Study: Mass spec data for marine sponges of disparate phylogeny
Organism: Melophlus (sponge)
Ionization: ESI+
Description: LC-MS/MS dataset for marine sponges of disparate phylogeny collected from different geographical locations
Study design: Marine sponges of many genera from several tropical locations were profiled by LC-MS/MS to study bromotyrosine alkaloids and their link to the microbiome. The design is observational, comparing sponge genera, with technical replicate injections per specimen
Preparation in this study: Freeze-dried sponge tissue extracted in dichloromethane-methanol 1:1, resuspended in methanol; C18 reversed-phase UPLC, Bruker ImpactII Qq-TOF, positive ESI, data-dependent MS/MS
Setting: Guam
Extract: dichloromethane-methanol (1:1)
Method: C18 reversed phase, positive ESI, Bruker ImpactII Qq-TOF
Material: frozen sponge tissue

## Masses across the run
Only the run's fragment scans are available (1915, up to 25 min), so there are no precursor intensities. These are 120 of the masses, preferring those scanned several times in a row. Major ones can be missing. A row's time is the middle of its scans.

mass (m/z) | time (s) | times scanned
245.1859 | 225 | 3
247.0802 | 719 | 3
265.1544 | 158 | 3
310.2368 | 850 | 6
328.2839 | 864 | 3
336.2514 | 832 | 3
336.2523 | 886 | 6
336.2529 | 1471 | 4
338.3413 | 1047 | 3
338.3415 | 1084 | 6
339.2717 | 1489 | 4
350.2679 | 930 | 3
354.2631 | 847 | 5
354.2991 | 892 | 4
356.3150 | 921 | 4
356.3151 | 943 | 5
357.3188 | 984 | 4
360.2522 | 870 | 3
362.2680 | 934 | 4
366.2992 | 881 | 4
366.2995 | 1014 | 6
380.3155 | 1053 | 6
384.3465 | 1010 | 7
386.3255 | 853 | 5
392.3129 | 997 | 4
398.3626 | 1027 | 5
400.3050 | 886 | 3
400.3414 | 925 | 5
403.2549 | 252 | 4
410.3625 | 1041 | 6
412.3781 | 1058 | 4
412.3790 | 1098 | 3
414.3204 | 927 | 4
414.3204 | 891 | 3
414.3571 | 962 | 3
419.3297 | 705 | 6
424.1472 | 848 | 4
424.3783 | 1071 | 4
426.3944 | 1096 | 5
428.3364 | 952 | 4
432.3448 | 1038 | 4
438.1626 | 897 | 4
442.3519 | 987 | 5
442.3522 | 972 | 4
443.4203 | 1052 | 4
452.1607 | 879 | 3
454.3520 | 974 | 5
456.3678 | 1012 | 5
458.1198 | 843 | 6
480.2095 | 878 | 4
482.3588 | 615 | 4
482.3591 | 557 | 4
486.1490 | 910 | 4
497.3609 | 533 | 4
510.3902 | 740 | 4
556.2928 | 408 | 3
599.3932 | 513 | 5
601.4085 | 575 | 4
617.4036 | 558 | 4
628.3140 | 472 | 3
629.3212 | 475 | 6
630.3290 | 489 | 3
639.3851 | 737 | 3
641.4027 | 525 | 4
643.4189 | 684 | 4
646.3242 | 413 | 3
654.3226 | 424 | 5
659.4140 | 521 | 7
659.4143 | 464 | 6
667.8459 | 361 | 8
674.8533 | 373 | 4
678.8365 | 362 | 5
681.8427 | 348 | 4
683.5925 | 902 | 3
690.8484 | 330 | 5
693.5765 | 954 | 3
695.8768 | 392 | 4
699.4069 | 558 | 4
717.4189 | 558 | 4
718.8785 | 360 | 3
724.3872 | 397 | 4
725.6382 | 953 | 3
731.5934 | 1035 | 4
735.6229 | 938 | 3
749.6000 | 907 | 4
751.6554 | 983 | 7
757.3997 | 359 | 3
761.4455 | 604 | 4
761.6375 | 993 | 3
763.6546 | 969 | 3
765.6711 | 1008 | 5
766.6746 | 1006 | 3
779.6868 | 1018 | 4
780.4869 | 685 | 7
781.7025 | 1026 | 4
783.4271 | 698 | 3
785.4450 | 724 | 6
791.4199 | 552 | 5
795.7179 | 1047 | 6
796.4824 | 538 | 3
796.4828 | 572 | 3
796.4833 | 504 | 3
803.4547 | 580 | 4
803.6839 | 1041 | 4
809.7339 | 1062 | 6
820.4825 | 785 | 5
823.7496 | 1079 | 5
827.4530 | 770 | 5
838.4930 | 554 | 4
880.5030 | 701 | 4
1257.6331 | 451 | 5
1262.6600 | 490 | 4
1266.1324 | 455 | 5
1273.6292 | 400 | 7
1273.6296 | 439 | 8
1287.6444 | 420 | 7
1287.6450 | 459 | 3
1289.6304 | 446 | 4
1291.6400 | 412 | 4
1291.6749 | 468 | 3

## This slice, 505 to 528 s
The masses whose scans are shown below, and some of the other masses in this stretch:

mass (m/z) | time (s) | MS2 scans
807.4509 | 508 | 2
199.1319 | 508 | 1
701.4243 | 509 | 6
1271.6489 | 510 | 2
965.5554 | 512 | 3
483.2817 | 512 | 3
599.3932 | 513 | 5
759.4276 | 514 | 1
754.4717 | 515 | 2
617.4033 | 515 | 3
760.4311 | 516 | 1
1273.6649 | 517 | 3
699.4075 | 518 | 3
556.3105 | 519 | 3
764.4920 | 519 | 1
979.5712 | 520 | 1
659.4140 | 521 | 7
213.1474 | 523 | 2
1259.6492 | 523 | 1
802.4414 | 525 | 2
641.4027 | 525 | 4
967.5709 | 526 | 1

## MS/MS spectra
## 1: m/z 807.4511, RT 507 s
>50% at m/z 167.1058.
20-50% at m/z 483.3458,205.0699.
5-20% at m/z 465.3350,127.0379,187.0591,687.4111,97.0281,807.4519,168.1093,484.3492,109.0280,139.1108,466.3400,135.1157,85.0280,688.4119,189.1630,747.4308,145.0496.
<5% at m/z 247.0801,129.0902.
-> Best ion formula, uncertain: C43H67O14+.
Fragment ions:
807.4519 precursor
747.4308 C41H63O12+ loss of C2H4O2
687.4111 C39H59O10+
483.3458 C31H47O4+
465.3350 C31H45O3+
247.0801 C10H15O7+
205.0699 C8H13O6+
189.1630 C14H21+
187.0591 C8H11O5+
167.1058 C10H15O2+
145.0496 C6H9O4+
139.1108 C9H15O+
135.1157 C10H15+
129.0902 C7H13O2+
127.0379 C6H7O3+
109.0280 C6H5O2+
97.0281 C5H5O2+
85.0280 C4H5O2+

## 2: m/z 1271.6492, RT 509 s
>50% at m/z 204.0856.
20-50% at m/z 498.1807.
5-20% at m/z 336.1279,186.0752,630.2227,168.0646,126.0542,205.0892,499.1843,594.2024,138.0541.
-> [M+H-H2O]+ of C62H100N2O26; probably Sarasinoside A1, CC(=O)NC1C(OC2COC(OC3CCC4(C)C5=C(CCC4C3(C)C)C3CCC(C(C)CC(=O)C=C(C)C)C3(C)CC5)C(OC3OC(COC4OC(CO)C(O)C(O)C4OC4OC(CO)C(O)C(O)C4O)C(O)C(O)C3NC(C)=O)C2O)OC(CO)C(O)C1O or a near isomer.
Fragment ions:
498.1807 C19H32NO14+
336.1279 C13H22NO9+
204.0856 C8H14NO5+
186.0752 C8H12NO4+
168.0646 C8H10NO3+
138.0541 C7H8NO2+
126.0542 C6H8NO2+

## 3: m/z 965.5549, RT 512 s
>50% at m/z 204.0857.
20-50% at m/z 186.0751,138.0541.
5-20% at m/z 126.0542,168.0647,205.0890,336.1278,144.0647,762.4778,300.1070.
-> Sarasinoside N, C50H80N2O16, [M+H]+, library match (level 2). SMILES CC(=O)NC1C(OC2COC(OC3CCC4(C)C5=C(CCC4C3(C)C)C3CCC(C(C)CC(=O)C=C(C)C)C3(C)CC5)C(OC3OC(CO)C(O)C(O)C3NC(C)=O)C2O)OC(CO)C(O)C1O Stereochemistry is not determined. Compound class: Prenol lipids.
Fragment ions:
762.4778 C42H68NO11+
336.1278 C13H22NO9+
300.1070 C13H18NO7+
204.0857 C8H14NO5+
186.0751 C8H12NO4+
168.0647 C8H10NO3+
144.0647 C6H10NO3+
138.0541 C7H8NO2+
126.0542 C6H8NO2+

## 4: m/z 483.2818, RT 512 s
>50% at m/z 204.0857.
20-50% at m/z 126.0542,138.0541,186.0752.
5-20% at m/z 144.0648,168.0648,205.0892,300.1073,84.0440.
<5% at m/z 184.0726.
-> Small ions: 144.0648 C6H10NO3+, 84.0440 C4H6NO+.

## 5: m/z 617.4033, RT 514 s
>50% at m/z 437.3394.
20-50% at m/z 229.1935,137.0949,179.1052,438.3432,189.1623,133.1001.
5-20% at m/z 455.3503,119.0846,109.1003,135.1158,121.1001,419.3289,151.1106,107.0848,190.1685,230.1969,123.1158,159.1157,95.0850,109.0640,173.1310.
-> Best ion formula, uncertain: C36H57O8+.
Fragment ions:
455.3503 C30H47O3+
437.3394 C30H45O2+
419.3289 C30H43O+
229.1935 C17H25+
189.1623 C14H21+
179.1052 C11H15O2+
173.1310 C13H17+
159.1157 C12H15+
151.1106 C10H15O+
137.0949 C9H13O+
135.1158 C10H15+
133.1001 C10H13+
123.1158 C9H15+
121.1001 C9H13+
119.0846 C9H11+
109.1003 C8H13+
109.0640 C7H9O+
107.0848 C8H11+
95.0850 C7H11+

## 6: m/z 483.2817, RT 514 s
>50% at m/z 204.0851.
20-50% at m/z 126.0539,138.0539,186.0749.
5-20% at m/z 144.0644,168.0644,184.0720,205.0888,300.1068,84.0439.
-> Small ions: 144.0644 C6H10NO3+, 84.0439 C4H6NO+.

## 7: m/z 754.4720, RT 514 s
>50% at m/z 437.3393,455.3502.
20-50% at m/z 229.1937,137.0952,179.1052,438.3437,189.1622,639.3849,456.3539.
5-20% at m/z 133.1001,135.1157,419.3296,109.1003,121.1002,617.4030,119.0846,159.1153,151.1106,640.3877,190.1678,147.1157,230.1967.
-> [M+NH4]+ of C40H64O12; a weak lead is CC(=O)OC(C=C(C)C(O)CC1C(C)=CCC(=O)C1(C)C)CC=C(C)CCC1C(C)(OC(C)=O)CCC(OC2OC(CO)C(O)C(O)C2O)C1(C)C or something close to it. Likely class: Prenol lipids.
Candidates for C40H64O12 [M+NH4]+, with the chance of each:
CC(=O)OC(C=C(C)C(O)CC1C(C)=CCC(=O)C1(C)C)CC=C(C)CCC1C(C)(OC(C)=O)CCC(OC2OC(CO)C(O)C(O)C2O)C1(C)C: 0.19
pouoside B, CC(=O)OC(CC1C(C)=CCC(=O)C1(C)C)C(C)=CC(O)CC=C(C)CCC1C(C)(OC(C)=O)CCC(OC2OC(CO)C(O)C(O)C2O)C1(C)C: 0.06
other: 0.75
Fragment ions:
639.3849 C38H55O8+
617.4030 C36H57O8+
455.3502 C30H47O3+
437.3393 C30H45O2+
229.1937 C17H25+
189.1622 C14H21+
179.1052 C11H15O2+
151.1106 C10H15O+
147.1157 C11H15+
137.0952 C9H13O+
135.1157 C10H15+
133.1001 C10H13+
121.1002 C9H13+
119.0846 C9H11+
109.1003 C8H13+

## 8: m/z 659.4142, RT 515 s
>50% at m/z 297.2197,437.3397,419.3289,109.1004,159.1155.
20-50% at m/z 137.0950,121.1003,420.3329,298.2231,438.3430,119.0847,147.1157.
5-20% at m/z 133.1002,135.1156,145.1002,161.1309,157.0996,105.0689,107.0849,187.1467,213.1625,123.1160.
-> Best ion formula, uncertain: C38H59O9+.
Fragment ions:
437.3397 C30H45O2+
419.3289 C30H43O+
297.2197 C21H29O+
213.1625 C16H21+
187.1467 C14H19+
159.1155 C12H15+
147.1157 C11H15+
145.1002 C11H13+
137.0950 C9H13O+
135.1156 C10H15+
133.1002 C10H13+
123.1160 C9H15+
121.1003 C9H13+
119.0847 C9H11+
109.1004 C8H13+
107.0849 C8H11+
105.0689 C8H9+

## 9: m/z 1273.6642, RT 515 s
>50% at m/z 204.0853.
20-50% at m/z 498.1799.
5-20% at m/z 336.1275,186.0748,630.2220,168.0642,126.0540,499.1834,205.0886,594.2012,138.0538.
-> [M+H-H2O]+ of C62H100N2O26; probably Sarasinoside A1, CC(=O)NC1C(OC2COC(OC3CCC4(C)C5=C(CCC4C3(C)C)C3CCC(C(C)CC(=O)C=C(C)C)C3(C)CC5)C(OC3OC(COC4OC(CO)C(O)C(O)C4OC4OC(CO)C(O)C(O)C4O)C(O)C(O)C3NC(C)=O)C2O)OC(CO)C(O)C1O or a near isomer. The selected precursor is its M+2 isotope peak.

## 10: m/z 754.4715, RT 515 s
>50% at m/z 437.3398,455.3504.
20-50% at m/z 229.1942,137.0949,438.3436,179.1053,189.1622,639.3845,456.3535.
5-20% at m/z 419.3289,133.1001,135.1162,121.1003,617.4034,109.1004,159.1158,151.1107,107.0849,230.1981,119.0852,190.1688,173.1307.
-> [M+NH4]+ of C40H64O12; a weak lead is CC(=O)OC(C=C(C)C(O)CC1C(C)=CCC(=O)C1(C)C)CC=C(C)CCC1C(C)(OC(C)=O)CCC(OC2OC(CO)C(O)C(O)C2O)C1(C)C or something close to it. Likely class: Prenol lipids.
Candidates for C40H64O12 [M+NH4]+, with the chance of each:
CC(=O)OC(C=C(C)C(O)CC1C(C)=CCC(=O)C1(C)C)CC=C(C)CCC1C(C)(OC(C)=O)CCC(OC2OC(CO)C(O)C(O)C2O)C1(C)C: 0.19
pouoside B, CC(=O)OC(CC1C(C)=CCC(=O)C1(C)C)C(C)=CC(O)CC=C(C)CCC1C(C)(OC(C)=O)CCC(OC2OC(CO)C(O)C(O)C2O)C1(C)C: 0.06
other: 0.75
Fragment ions:
639.3845 C38H55O8+
617.4034 C36H57O8+
455.3504 C30H47O3+
437.3398 C30H45O2+
229.1942 C17H25+
189.1622 C14H21+
179.1053 C11H15O2+
159.1158 C12H15+
151.1107 C10H15O+
137.0949 C9H13O+
135.1162 C10H15+
133.1001 C10H13+
121.1003 C9H13+
119.0852 C9H11+
109.1004 C8H13+
107.0849 C8H11+

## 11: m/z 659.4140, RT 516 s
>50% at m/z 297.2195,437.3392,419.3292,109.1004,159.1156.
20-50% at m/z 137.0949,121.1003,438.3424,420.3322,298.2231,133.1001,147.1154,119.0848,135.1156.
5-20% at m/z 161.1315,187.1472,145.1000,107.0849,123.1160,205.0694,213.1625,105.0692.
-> Best ion formula, uncertain: C38H59O9+.
Fragment ions:
437.3392 C30H45O2+
419.3292 C30H43O+
297.2195 C21H29O+
213.1625 C16H21+
205.0694 C8H13O6+
187.1472 C14H19+
161.1315 C12H17+
159.1156 C12H15+
147.1154 C11H15+
145.1000 C11H13+
137.0949 C9H13O+
135.1156 C10H15+
133.1001 C10H13+
123.1160 C9H15+
121.1003 C9H13+
119.0848 C9H11+
109.1004 C8H13+
107.0849 C8H11+
105.0692 C8H9+

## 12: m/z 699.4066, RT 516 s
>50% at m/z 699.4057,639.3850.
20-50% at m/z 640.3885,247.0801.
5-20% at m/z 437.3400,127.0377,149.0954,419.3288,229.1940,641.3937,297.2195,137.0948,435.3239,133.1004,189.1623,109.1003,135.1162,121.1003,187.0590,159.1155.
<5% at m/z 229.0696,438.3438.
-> Precursor loses C2H4O2 to 639.3850. Small ions: 159.1155 C12H15+, 135.1162 C10H15+, 133.1004 C10H13+, 121.1003 C9H13+, 109.1003 C8H13+.

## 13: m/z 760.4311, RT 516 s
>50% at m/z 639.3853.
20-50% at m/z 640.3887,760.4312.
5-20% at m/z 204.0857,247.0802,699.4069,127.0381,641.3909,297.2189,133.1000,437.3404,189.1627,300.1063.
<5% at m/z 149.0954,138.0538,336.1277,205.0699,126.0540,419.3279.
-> Ion C40H64NaO12+, likely [M+Na]+ of C40H64O12; structure open. The selected precursor is its M+1 isotope peak.

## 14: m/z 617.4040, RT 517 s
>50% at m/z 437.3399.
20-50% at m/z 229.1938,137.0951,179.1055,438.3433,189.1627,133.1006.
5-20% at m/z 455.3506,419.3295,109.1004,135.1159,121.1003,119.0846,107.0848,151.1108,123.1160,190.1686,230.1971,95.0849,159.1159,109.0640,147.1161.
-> Best ion formula, uncertain: C36H57O8+.
Fragment ions:
455.3506 C30H47O3+
437.3399 C30H45O2+
419.3295 C30H43O+
229.1938 C17H25+
189.1627 C14H21+
179.1055 C11H15O2+
159.1159 C12H15+
151.1108 C10H15O+
147.1161 C11H15+
137.0951 C9H13O+
135.1159 C10H15+
133.1006 C10H13+
123.1160 C9H15+
121.1003 C9H13+
119.0846 C9H11+
109.1004 C8H13+
109.0640 C7H9O+
107.0848 C8H11+
95.0849 C7H11+

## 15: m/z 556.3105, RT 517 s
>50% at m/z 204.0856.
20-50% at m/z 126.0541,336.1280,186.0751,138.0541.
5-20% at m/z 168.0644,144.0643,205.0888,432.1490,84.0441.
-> Best ion formula, uncertain: C28H46NO10+.
Fragment ions:
336.1280 C13H22NO9+
204.0856 C8H14NO5+
186.0751 C8H12NO4+
168.0644 C8H10NO3+
144.0643 C6H10NO3+
138.0541 C7H8NO2+
126.0541 C6H8NO2+
84.0441 C4H6NO+

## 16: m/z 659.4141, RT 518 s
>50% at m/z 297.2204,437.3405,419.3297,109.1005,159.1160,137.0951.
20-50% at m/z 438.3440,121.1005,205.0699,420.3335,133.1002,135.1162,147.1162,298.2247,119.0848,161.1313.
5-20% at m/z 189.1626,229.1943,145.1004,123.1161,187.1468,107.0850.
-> Best ion formula, uncertain: C38H59O9+.
Fragment ions:
437.3405 C30H45O2+
419.3297 C30H43O+
297.2204 C21H29O+
229.1943 C17H25+
205.0699 C8H13O6+
189.1626 C14H21+
187.1468 C14H19+
161.1313 C12H17+
159.1160 C12H15+
147.1162 C11H15+
145.1004 C11H13+
137.0951 C9H13O+
135.1162 C10H15+
133.1002 C10H13+
123.1161 C9H15+
121.1005 C9H13+
119.0848 C9H11+
109.1005 C8H13+
107.0850 C8H11+

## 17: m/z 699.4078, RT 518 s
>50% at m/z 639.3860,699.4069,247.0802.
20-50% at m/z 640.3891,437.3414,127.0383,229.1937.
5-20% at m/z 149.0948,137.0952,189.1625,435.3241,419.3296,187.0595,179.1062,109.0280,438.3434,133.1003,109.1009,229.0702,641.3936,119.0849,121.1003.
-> Precursor loses C2H4O2 to 639.3860. Small ions: 133.1003 C10H13+, 121.1003 C9H13+, 119.0849 C9H11+, 109.1009 C8H13+. Formula candidates: C38H60NaO10+ 0.10.

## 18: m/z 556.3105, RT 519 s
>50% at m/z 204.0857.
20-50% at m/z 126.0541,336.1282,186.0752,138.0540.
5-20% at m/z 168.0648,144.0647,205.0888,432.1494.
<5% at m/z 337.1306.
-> Best ion formula, uncertain: C28H46NO10+.
Fragment ions:
336.1282 C13H22NO9+
204.0857 C8H14NO5+
186.0752 C8H12NO4+
168.0648 C8H10NO3+
144.0647 C6H10NO3+
138.0540 C7H8NO2+
126.0541 C6H8NO2+

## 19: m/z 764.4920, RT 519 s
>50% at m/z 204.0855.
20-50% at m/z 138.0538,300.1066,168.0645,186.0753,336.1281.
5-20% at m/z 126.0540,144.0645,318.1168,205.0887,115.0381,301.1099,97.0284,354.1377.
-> Best ion formula, uncertain: C42H70NO11+.
Fragment ions:
354.1377 C13H24NO10+
336.1281 C13H22NO9+
318.1168 C13H20NO8+
300.1066 C13H18NO7+
204.0855 C8H14NO5+
186.0753 C8H12NO4+
168.0645 C8H10NO3+
144.0645 C6H10NO3+
138.0538 C7H8NO2+
126.0540 C6H8NO2+
115.0381 C5H7O3+
97.0284 C5H5O2+

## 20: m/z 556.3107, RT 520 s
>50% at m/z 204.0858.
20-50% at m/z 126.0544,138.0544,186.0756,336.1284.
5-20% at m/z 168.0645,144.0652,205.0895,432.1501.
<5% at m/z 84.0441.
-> Best ion formula, uncertain: C28H46NO10+.
Fragment ions:
336.1284 C13H22NO9+
204.0858 C8H14NO5+
186.0756 C8H12NO4+
168.0645 C8H10NO3+
144.0652 C6H10NO3+
138.0544 C7H8NO2+
126.0544 C6H8NO2+
84.0441 C4H6NO+

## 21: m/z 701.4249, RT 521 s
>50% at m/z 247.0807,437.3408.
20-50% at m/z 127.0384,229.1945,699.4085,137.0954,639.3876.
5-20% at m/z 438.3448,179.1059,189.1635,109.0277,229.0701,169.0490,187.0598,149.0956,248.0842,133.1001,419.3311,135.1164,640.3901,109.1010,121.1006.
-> Ion C40H61O10+, likely [M+H]+ of C40H60O10; structure open.
Fragment ions:
639.3876 C38H55O8+ loss of C2H6O2
437.3408 C30H45O2+
419.3311 C30H43O+
247.0807 C10H15O7+
229.1945 C17H25+
229.0701 C10H13O6+
189.1635 C14H21+
187.0598 C8H11O5+
179.1059 C11H15O2+
169.0490 C8H9O4+
149.0956 C10H13O+
137.0954 C9H13O+
135.1164 C10H15+
133.1001 C10H13+
127.0384 C6H7O3+
121.1006 C9H13+
109.1010 C8H13+
109.0277 C6H5O2+

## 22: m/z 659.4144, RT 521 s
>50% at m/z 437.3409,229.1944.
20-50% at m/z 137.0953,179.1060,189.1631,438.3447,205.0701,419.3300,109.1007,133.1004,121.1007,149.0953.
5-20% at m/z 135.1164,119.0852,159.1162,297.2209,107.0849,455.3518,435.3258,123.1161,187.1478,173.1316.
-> Ion C38H59O9+, likely [M+H]+ of C38H58O9; structure open.
Fragment ions:
455.3518 C30H47O3+
437.3409 C30H45O2+
435.3258 C30H43O2+
419.3300 C30H43O+
297.2209 C21H29O+
229.1944 C17H25+
205.0701 C8H13O6+
189.1631 C14H21+
187.1478 C14H19+
179.1060 C11H15O2+
173.1316 C13H17+
159.1162 C12H15+
149.0953 C10H13O+
137.0953 C9H13O+
135.1164 C10H15+
133.1004 C10H13+
123.1161 C9H15+
121.1007 C9H13+
119.0852 C9H11+
109.1007 C8H13+
107.0849 C8H11+

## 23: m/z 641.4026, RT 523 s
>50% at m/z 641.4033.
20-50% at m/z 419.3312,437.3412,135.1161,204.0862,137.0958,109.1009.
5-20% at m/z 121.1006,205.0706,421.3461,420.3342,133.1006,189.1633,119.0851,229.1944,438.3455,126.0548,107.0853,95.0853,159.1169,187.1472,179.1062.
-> Appears at about the same time as scan 22, and together they fit one molecule, C38H58O9, as [M+H]+ there and [M+H-H2O]+ here. The ion is then C38H57O8+.
Fragment ions:
641.4033 precursor
437.3412 C30H45O2+
421.3461 C30H45O+
419.3312 C30H43O+
229.1944 C17H25+
205.0706 C8H13O6+
189.1633 C14H21+
187.1472 C14H19+
179.1062 C11H15O2+
159.1169 C12H15+
137.0958 C9H13O+
135.1161 C10H15+
133.1006 C10H13+
121.1006 C9H13+
119.0851 C9H11+
109.1009 C8H13+
107.0853 C8H11+
95.0853 C7H11+

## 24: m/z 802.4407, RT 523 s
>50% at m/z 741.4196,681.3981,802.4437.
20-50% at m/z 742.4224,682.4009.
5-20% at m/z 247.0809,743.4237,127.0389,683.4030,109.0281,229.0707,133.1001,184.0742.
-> Ion C42H66NaO13+, likely [M+Na]+ of C42H66O13; structure open. The selected precursor is its M+1 isotope peak.

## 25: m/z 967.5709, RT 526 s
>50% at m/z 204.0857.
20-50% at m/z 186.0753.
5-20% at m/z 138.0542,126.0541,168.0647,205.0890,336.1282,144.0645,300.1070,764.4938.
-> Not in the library, but it fragments like Sarasinoside N (CC(=O)NC1C(OC2COC(OC3CCC4(C)C5=C(CCC4C3(C)C)C3CCC(C(C)CC(=O)C=C(C)C)C3(C)CC5)C(OC3OC(CO)C(O)C(O)C3NC(C)=O)C2O)OC(CO)C(O)C1O) offset by +2.0157 = +H2. Likely C50H82N2O16, observed as [M+H]+.
Fragment ions:
764.4938 C42H70NO11+
336.1282 C13H22NO9+
300.1070 C13H18NO7+
204.0857 C8H14NO5+
186.0753 C8H12NO4+
168.0647 C8H10NO3+
144.0645 C6H10NO3+
138.0542 C7H8NO2+
126.0541 C6H8NO2+

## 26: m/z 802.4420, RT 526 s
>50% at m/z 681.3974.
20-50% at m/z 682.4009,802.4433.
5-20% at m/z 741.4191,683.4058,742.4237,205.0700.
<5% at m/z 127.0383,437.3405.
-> Ion C42H66NaO13+, likely [M+Na]+ of C42H66O13; structure open. The selected precursor is its M+1 isotope peak.

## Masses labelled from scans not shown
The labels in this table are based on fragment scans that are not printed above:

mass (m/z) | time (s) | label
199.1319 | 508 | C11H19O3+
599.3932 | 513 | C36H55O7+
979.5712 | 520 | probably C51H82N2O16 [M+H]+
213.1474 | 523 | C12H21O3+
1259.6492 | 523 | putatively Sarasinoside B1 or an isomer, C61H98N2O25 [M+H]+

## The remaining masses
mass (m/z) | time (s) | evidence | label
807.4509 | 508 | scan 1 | tentatively C43H67O14+
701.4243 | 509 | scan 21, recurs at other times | probably C40H60O10 [M+H]+ (perhaps background, or a peak's tail)
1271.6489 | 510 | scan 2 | likely Sarasinoside A1 or an isomer, C62H100N2O26 [M+H-H2O]+
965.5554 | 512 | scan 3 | putatively Sarasinoside N or an isomer, C50H80N2O16 [M+H]+
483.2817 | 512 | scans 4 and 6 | unlabelled
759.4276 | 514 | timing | probably [M+Na]+ of the molecule that gives 754.4717 (C40H64O12)
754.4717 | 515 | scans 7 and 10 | tentatively CC(=O)OC(C=C(C)C(O)CC1C(C)=CCC(=O)C1(C)C)CC=C(C)CCC1C(C)(OC(C)=O)CCC(OC2OC(CO)C(O)C(O)C2O)C1(C)C or an isomer, C40H64O12 [M+NH4]+
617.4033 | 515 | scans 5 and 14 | tentatively C36H57O8+
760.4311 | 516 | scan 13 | perhaps an isotope peak of C40H64NaO12+
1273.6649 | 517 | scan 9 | perhaps an isotope peak of C62H99N2O25+
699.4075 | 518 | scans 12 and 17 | unlabelled
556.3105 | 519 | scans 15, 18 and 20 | tentatively C28H46NO10+
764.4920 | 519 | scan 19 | tentatively C42H70NO11+
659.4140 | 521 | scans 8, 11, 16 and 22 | probably C38H58O9 [M+H]+
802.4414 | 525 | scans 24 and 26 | perhaps an isotope peak of C42H66NaO13+
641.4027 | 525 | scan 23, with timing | probably [M+H-H2O]+ of the molecule that gives 659.4140 (C38H58O9)
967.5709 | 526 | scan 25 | probably C50H82N2O16 [M+H]+

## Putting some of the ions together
- At 515 s, 2 masses probably come from one molecule, tentatively CC(=O)OC(C=C(C)C(O)CC1C(C)=CCC(=O)C1(C)C)CC=C(C)CCC1C(C)(OC(C)=O)CCC(OC2OC(CO)C(O)C(O)C2O)C1(C)C or an isomer (C40H64O12): 754.4717 [M+NH4]+ and 759.4276 [M+Na]+.
- At 521 s, 2 masses probably come from one molecule, C38H58O9: 659.4140 [M+H]+ and 641.4027 [M+H-H2O]+.